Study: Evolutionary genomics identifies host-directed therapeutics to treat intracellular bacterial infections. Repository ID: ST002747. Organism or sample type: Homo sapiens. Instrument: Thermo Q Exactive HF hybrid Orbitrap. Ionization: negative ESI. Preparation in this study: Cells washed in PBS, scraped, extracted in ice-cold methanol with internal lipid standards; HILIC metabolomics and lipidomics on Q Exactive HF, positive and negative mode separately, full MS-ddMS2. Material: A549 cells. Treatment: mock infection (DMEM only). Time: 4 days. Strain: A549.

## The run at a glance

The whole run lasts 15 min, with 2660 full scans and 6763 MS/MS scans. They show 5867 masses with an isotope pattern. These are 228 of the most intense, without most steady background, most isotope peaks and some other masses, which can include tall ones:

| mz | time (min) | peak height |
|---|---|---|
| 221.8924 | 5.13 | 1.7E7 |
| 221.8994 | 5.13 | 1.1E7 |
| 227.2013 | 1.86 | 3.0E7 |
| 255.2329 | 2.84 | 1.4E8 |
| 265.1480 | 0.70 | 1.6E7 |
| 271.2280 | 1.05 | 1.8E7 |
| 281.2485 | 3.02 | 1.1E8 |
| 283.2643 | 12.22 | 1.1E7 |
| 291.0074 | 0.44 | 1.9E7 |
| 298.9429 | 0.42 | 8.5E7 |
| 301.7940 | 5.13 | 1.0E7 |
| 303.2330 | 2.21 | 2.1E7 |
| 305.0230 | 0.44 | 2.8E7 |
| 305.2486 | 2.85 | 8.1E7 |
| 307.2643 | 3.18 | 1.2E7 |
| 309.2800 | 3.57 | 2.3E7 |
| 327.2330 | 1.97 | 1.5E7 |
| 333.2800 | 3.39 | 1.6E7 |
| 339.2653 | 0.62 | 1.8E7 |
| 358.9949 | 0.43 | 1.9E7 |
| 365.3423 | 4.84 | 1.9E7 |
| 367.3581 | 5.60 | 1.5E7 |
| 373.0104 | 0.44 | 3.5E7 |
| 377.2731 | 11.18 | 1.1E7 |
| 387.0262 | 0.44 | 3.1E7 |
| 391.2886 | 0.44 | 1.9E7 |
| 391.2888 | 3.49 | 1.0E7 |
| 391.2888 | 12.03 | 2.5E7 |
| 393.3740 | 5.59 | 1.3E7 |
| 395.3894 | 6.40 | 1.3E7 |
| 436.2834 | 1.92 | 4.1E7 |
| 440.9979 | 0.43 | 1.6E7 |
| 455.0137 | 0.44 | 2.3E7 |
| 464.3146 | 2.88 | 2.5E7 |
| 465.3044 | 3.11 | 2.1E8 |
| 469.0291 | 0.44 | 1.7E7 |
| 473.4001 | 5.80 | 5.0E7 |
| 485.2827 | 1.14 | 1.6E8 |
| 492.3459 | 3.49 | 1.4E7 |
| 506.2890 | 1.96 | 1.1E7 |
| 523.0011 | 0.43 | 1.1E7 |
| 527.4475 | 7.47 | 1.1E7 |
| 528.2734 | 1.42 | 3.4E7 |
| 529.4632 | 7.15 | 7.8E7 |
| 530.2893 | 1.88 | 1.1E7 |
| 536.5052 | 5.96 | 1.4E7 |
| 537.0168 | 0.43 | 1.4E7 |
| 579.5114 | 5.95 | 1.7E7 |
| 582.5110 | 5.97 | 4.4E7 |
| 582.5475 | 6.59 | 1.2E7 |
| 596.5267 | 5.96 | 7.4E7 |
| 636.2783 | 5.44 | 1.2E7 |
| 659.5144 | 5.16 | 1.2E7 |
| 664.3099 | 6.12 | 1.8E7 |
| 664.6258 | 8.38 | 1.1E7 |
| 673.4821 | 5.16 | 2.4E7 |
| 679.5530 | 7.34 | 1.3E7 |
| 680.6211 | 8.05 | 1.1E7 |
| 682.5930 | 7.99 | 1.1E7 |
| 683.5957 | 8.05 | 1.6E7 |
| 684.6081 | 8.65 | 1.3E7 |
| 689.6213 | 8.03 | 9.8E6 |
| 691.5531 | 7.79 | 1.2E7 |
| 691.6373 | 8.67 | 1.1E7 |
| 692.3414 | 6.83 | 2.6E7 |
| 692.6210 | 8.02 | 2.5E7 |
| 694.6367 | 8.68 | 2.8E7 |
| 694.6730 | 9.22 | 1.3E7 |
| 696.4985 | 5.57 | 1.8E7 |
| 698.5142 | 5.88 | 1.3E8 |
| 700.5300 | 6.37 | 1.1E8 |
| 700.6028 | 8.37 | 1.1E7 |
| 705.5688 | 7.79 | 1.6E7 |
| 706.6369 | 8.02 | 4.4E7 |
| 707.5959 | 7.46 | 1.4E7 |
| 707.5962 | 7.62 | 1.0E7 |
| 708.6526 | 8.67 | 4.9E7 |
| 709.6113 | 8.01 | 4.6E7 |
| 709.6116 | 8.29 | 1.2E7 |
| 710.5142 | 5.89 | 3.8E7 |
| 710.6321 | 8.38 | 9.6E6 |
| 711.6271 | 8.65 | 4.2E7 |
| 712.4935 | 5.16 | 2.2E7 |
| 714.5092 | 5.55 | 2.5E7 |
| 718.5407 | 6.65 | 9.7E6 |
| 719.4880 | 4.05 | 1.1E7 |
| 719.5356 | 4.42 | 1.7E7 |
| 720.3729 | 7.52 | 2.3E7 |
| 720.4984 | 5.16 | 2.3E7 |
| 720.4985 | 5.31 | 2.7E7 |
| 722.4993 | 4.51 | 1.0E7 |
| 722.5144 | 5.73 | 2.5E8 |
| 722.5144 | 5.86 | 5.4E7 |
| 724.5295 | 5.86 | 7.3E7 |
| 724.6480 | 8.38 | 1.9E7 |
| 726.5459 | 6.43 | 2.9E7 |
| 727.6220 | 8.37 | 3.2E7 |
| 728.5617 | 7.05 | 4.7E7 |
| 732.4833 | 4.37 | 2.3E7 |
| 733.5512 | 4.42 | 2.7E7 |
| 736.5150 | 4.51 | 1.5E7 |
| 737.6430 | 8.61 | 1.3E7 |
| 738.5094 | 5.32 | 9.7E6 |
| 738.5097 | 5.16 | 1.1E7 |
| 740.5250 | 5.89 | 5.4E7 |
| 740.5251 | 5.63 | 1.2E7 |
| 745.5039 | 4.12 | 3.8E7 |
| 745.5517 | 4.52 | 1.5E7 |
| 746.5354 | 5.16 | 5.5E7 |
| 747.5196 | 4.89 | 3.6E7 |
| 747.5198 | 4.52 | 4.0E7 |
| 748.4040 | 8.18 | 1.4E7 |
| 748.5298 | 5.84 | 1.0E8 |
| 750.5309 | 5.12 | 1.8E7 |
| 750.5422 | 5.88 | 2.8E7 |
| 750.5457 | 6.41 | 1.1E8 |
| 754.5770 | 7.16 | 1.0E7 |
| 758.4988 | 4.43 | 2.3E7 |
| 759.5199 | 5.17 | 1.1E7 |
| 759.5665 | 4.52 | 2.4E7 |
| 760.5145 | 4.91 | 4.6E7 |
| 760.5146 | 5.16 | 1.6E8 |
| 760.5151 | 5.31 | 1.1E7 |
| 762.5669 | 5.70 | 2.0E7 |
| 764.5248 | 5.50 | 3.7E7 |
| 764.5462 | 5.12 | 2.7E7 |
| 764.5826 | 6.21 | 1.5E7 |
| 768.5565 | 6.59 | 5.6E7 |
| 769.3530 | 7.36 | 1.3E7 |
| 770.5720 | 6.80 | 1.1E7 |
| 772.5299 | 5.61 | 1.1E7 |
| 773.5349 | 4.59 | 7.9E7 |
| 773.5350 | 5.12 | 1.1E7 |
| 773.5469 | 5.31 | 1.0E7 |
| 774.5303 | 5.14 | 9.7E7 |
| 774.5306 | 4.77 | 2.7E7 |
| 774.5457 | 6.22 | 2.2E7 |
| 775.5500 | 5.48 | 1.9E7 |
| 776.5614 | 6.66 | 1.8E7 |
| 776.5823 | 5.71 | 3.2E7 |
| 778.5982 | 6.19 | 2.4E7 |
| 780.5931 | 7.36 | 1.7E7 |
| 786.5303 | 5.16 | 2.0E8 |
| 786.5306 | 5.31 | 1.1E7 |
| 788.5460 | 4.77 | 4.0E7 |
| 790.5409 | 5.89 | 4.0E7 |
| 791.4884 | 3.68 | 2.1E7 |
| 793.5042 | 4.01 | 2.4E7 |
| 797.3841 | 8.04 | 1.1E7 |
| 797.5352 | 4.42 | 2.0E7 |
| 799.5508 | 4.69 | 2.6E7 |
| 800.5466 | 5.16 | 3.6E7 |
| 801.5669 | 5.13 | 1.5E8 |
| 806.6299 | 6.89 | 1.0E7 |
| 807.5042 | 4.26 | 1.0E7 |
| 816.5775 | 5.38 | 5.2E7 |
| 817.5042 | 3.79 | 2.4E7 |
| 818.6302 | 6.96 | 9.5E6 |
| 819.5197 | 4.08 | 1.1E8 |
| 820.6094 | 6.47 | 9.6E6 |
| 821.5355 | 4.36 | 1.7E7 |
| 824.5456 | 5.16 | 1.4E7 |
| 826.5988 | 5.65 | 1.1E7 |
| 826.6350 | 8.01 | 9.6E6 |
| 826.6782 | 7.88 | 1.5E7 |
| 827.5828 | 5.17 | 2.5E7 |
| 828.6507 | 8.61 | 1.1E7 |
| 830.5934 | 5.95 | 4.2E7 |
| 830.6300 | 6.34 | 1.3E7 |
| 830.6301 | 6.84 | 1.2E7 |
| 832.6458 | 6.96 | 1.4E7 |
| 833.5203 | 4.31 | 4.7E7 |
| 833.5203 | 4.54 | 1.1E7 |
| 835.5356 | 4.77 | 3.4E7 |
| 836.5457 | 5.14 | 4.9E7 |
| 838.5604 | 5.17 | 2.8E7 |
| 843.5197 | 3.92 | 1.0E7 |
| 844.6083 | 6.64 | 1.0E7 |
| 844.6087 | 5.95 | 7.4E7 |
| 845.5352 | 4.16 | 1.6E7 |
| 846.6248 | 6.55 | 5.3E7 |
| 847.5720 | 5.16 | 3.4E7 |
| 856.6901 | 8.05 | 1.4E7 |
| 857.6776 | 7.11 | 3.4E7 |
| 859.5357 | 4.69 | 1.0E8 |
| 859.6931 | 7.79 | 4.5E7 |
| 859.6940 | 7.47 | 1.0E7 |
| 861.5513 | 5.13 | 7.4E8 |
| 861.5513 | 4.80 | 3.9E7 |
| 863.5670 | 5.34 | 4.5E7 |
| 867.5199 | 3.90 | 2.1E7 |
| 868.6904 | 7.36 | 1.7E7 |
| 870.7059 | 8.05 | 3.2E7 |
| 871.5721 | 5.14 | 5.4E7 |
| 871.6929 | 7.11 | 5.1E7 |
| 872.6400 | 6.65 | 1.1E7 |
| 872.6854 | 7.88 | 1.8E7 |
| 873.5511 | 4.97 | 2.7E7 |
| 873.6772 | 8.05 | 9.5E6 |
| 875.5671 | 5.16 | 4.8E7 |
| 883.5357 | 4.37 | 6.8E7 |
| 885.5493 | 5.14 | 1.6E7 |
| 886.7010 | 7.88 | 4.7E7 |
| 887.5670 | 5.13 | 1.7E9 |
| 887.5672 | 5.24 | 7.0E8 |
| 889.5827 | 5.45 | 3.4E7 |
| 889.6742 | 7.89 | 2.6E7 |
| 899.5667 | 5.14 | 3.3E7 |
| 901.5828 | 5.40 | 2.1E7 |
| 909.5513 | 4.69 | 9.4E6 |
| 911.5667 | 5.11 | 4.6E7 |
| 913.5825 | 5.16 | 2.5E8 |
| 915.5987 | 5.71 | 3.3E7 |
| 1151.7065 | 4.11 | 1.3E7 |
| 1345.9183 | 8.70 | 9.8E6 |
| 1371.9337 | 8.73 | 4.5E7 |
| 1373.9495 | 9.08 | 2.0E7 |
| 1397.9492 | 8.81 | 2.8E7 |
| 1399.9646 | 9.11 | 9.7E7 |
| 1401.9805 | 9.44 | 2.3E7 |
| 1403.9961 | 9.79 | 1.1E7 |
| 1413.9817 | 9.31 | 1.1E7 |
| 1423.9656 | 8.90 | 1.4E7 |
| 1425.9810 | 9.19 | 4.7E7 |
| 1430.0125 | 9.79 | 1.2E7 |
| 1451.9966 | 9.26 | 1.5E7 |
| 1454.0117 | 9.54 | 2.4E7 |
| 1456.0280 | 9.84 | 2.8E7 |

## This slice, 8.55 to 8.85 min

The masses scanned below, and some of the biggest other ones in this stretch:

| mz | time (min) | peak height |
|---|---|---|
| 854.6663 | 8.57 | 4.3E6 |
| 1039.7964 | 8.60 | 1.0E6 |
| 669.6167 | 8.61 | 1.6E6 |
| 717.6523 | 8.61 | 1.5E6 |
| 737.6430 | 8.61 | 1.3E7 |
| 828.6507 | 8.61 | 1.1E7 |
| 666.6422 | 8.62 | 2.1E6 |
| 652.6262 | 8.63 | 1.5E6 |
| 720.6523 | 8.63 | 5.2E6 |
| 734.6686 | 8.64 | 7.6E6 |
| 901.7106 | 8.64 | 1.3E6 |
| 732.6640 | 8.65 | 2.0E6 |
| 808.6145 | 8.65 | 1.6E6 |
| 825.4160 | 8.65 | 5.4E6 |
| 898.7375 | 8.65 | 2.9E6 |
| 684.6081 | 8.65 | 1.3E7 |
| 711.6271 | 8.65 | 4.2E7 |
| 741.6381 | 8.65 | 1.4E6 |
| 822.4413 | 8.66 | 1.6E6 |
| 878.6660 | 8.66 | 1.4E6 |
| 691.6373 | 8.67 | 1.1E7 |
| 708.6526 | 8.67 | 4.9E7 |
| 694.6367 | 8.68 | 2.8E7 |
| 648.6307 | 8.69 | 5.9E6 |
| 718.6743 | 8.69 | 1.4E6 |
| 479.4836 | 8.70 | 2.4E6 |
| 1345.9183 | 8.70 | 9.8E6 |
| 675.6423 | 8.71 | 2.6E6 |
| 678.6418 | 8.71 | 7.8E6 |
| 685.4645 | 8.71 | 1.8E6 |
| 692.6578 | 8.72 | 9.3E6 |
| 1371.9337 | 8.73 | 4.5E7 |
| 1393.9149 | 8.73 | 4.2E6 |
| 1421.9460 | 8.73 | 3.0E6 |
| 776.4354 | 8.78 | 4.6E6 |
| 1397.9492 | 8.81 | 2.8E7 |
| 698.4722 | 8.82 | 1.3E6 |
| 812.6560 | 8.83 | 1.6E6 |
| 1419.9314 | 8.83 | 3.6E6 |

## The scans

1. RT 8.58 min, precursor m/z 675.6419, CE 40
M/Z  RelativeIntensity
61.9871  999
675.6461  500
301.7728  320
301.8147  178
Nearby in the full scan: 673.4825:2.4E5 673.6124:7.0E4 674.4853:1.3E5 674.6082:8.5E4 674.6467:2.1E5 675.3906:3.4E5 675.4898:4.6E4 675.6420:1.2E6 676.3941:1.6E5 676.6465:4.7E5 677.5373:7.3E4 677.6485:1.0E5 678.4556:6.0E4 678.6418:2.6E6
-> Likely inorganic or metal-containing ion.

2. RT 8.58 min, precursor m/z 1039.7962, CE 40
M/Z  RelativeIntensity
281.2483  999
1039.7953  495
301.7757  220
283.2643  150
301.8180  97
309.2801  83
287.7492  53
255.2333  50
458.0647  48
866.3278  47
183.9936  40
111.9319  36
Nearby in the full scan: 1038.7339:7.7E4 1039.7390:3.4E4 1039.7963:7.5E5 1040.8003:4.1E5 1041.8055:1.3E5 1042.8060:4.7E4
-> [M-H]- of C60H113O11P; a weak lead is CCCCCCCCC=CCCCCCCCCCC(=O)OC(COC(=O)CCCCCCCC=CCCCCCCCC)COP(=O)(O)OCC(CO)OC(=O)CCCCCCCCCCCCCCC or something close to it. Class: Glycerophospholipids.

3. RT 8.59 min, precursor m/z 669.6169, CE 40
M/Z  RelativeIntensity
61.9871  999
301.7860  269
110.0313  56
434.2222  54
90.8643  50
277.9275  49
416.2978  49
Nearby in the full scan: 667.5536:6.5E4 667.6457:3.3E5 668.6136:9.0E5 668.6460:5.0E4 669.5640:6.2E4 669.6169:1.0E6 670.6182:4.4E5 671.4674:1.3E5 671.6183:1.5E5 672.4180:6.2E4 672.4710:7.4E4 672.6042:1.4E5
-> Likely inorganic or metal-containing ion.

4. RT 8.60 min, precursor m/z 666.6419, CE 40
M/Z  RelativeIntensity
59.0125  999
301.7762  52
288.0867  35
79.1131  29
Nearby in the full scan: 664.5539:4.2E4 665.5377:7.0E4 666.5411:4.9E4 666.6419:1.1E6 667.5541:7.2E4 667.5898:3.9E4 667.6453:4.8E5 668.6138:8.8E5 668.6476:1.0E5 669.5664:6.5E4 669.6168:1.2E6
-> Best ion formula, uncertain: C42H84NO4-.

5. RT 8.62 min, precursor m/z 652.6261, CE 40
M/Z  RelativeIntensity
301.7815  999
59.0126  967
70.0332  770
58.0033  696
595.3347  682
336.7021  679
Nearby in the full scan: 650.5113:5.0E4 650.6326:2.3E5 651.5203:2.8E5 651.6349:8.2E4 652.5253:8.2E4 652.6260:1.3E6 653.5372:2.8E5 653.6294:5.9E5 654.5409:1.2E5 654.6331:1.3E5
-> Appears at about the same time as scan 4, and together they fit one molecule, C40H81NO2, as [M+CH3COO]- there and [M+HCOO]- here. The ion is then C41H82NO4-.

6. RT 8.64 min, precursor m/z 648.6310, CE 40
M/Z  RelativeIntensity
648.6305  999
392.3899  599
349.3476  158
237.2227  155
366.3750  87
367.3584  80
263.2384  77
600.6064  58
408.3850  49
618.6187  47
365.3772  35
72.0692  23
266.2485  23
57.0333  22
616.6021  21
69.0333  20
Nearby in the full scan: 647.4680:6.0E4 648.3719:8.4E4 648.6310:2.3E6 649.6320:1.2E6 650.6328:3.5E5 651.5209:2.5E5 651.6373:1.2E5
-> C42H83NO3, [M-H]-: Cer 42:1;O2 or an isomer (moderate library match).

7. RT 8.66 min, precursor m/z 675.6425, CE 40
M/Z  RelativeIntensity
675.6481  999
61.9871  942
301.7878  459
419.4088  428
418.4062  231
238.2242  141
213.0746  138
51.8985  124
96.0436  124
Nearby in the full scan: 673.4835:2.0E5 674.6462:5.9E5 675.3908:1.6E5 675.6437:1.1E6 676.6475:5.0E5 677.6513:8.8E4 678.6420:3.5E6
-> Likely inorganic or metal-containing ion. A better scan would help confirm this.

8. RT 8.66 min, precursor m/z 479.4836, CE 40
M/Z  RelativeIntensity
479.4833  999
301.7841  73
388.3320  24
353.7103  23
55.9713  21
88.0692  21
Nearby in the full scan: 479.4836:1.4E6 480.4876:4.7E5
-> Best ion formula, uncertain: C32H63O2-.

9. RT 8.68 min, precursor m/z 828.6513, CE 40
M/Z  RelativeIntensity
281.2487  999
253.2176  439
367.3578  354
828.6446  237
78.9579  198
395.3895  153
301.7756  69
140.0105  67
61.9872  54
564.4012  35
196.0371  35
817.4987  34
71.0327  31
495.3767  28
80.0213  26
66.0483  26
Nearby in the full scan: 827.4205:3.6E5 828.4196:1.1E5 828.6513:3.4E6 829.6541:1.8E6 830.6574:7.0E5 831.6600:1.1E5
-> phosphatidylethanolamine; PE 42:1; C47H92NO8P; [M-H]-. Sum composition; the individual chains are not resolved.

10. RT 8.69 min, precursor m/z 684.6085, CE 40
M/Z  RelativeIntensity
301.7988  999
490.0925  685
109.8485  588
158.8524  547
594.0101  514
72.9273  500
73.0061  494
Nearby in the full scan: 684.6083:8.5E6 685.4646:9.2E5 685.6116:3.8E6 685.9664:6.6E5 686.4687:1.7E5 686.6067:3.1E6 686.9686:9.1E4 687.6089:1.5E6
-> Composition C42H83ClNO3-; not identified further. Another ion of the same compound would help confirm this. Some main peaks are unassigned, so the spectrum may be mixed.

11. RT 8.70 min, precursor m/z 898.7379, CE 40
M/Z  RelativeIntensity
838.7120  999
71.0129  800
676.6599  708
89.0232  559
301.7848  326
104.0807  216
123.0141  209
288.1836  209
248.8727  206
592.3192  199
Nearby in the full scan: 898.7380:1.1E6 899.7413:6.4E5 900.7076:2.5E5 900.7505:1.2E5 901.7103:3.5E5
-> Assigned product ions: 838.7120 C50H96NO8-, 676.6599 C44H86NO3-, 71.0129 C3H3O2-. C52H100NO10-; most likely C50H97NO8 as [M+CH3COO]-. No structure assigned.

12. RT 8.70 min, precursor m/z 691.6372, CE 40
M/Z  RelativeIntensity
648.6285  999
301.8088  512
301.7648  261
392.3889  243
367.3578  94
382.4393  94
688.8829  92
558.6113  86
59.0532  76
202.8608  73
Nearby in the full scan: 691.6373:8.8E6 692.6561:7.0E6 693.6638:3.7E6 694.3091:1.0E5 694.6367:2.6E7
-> Likely inorganic or metal-containing ion.

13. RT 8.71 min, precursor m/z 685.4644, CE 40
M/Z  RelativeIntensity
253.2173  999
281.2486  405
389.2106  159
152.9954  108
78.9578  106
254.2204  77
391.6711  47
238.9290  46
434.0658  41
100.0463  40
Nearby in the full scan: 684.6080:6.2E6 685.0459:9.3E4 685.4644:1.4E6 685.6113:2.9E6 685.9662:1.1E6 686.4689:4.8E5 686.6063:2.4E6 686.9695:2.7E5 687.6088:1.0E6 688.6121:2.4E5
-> Likely multiply charged ion. Another ion of the same compound would help confirm this. The spectrum may be mixed.

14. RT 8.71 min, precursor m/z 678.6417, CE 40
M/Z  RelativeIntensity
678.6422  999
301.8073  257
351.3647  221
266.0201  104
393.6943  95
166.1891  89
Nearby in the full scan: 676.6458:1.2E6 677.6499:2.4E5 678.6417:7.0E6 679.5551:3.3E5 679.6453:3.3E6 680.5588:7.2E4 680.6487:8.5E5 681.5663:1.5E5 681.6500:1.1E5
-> Best ion formula, uncertain: C43H84NO4-.

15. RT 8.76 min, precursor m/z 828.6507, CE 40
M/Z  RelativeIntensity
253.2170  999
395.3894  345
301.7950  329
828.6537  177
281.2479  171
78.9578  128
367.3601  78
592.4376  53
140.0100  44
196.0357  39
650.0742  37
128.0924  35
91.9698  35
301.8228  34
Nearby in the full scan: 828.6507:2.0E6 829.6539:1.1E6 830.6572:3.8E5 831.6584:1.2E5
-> C47H91NO8P-; most likely C47H92NO8P as [M-H]-. No structure assigned. A better scan would help confirm this.

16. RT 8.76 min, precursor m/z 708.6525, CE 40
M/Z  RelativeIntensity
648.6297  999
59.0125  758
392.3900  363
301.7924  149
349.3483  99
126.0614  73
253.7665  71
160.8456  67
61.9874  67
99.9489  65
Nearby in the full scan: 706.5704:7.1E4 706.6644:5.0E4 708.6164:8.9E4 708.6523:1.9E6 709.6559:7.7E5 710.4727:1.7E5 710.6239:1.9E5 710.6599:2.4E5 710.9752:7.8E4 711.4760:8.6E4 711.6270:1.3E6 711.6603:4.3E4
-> Comes out with scan 6, and together they fit one molecule, C42H83NO3, as [M-H]- there and [M+CH3COO]- here. That would make the ion C44H86NO5-.

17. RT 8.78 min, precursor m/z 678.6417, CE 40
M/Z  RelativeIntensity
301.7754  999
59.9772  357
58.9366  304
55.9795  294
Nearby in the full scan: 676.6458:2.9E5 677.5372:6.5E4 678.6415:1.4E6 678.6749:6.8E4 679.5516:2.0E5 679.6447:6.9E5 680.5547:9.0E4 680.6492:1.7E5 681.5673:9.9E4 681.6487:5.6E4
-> Best ion formula, uncertain: C43H84NO4-. A better scan would help confirm this. Some main peaks are unassigned, so the spectrum may be mixed.

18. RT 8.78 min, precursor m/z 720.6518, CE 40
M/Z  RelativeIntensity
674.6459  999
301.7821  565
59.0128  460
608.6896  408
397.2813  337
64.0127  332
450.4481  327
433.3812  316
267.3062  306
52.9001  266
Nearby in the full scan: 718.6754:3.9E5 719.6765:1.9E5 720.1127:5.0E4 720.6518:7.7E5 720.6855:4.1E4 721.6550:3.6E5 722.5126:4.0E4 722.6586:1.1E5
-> Losses from the precursor: CH2O2 to 674.6459. Best ion formula, uncertain: C45H86NO5-.

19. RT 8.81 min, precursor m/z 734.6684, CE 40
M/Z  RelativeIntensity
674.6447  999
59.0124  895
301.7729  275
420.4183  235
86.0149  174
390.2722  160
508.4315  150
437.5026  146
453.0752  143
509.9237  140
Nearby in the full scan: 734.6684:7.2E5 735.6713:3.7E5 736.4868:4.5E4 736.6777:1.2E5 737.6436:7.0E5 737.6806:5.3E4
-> Comes out with scan 18, and together they fit one molecule, C44H85NO3, as [M+HCOO]- there and [M+CH3COO]- here. That would make the ion C46H88NO5-.

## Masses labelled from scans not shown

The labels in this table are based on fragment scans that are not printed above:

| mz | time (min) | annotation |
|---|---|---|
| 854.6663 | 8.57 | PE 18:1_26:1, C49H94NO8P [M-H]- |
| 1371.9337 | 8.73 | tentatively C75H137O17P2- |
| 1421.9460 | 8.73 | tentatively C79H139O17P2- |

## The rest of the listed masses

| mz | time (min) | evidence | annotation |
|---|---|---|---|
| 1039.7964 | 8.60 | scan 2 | tentatively CCCCCCCCC=CCCCCCCCCCC(=O)OC(COC(=O)CCCCCCCC=CCCCCCCCC)COP(=O)(O)OCC(CO)OC(=O)CCCCCCCCCCCCCCC or an isomer, C60H113O11P [M-H]- |
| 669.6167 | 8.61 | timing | probably [M+NO3]- of the molecule that gives 666.6422 (tentatively C40H81NO2) |
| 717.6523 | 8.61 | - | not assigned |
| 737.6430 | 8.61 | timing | probably [M+NO3]- of the molecule that gives 720.6523 (tentatively C44H85NO3) |
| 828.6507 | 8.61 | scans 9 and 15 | PE 42:1, C47H92NO8P [M-H]- |
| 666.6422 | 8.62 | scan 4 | tentatively C42H84NO4-, which with 652.6262 and 669.6167 fits [M+CH3COO]- of C40H81NO2 |
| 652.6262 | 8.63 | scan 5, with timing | probably [M+HCOO]- of the molecule that gives 666.6422 (tentatively C40H81NO2) |
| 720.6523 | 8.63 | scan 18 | tentatively C45H86NO5-, which with 734.6686 and 737.6430 fits [M+HCOO]- of C44H85NO3 |
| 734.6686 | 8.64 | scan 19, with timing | probably [M+CH3COO]- of the molecule that gives 720.6523 (tentatively C44H85NO3) |
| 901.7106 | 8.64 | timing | probably [M+NO3]- of the molecule that gives 898.7375 (C50H97NO8) |
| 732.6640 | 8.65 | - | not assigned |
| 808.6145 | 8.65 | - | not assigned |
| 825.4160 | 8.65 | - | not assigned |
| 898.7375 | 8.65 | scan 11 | probably C50H97NO8 [M+CH3COO]- |
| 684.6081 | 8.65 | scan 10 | probably C42H83ClNO3- (the spectrum may be mixed), which with 711.6271 fits [M+Cl]- of C42H83NO3 |
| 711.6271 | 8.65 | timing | probably [M+NO3]- of the molecule that gives 684.6081 (C42H83NO3) |
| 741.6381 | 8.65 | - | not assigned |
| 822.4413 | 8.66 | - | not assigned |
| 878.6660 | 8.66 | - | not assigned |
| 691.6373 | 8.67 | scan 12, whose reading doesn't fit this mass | not assigned |
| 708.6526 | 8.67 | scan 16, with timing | probably [M+CH3COO]- of the molecule that gives 648.6307 (tentatively Cer 42:1;O2 or an isomer) |
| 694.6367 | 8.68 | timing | probably [M+HCOO]- of the molecule that gives 648.6307 (tentatively Cer 42:1;O2 or an isomer) |
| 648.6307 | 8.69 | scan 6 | tentatively Cer 42:1;O2 or an isomer, C42H83NO3 [M-H]- |
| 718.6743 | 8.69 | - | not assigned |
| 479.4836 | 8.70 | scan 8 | tentatively C32H63O2- |
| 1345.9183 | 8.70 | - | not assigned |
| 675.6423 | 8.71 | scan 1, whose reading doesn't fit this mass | not assigned |
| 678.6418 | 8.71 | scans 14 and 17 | tentatively C43H84NO4- |
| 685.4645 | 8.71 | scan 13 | probably a multiply charged ion |
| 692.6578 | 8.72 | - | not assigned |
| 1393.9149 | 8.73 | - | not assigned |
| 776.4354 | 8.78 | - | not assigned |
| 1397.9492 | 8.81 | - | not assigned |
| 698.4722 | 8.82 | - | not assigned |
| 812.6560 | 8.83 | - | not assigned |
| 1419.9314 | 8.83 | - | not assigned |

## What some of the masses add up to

- At 8.62 min, 3 masses probably come from one molecule, C40H81NO2: 666.6422 [M+CH3COO]-, 652.6262 [M+HCOO]- and 669.6167 [M+NO3]-.
- At 8.63 min, 3 masses probably come from one molecule, C44H85NO3: 720.6523 [M+HCOO]-, 734.6686 [M+CH3COO]- and 737.6430 [M+NO3]-.
- At 8.65 min, 2 masses probably come from one molecule, C50H97NO8: 898.7375 [M+CH3COO]- and 901.7106 [M+NO3]-.
- At 8.65 min, 2 masses probably come from one molecule, C42H83NO3: 684.6081 [M+Cl]- and 711.6271 [M+NO3]-.
- At 8.69 min, 3 masses probably come from one molecule, tentatively Cer 42:1;O2 or an isomer (C42H83NO3): 648.6307 [M-H]-, 694.6367 [M+HCOO]- and 708.6526 [M+CH3COO]-.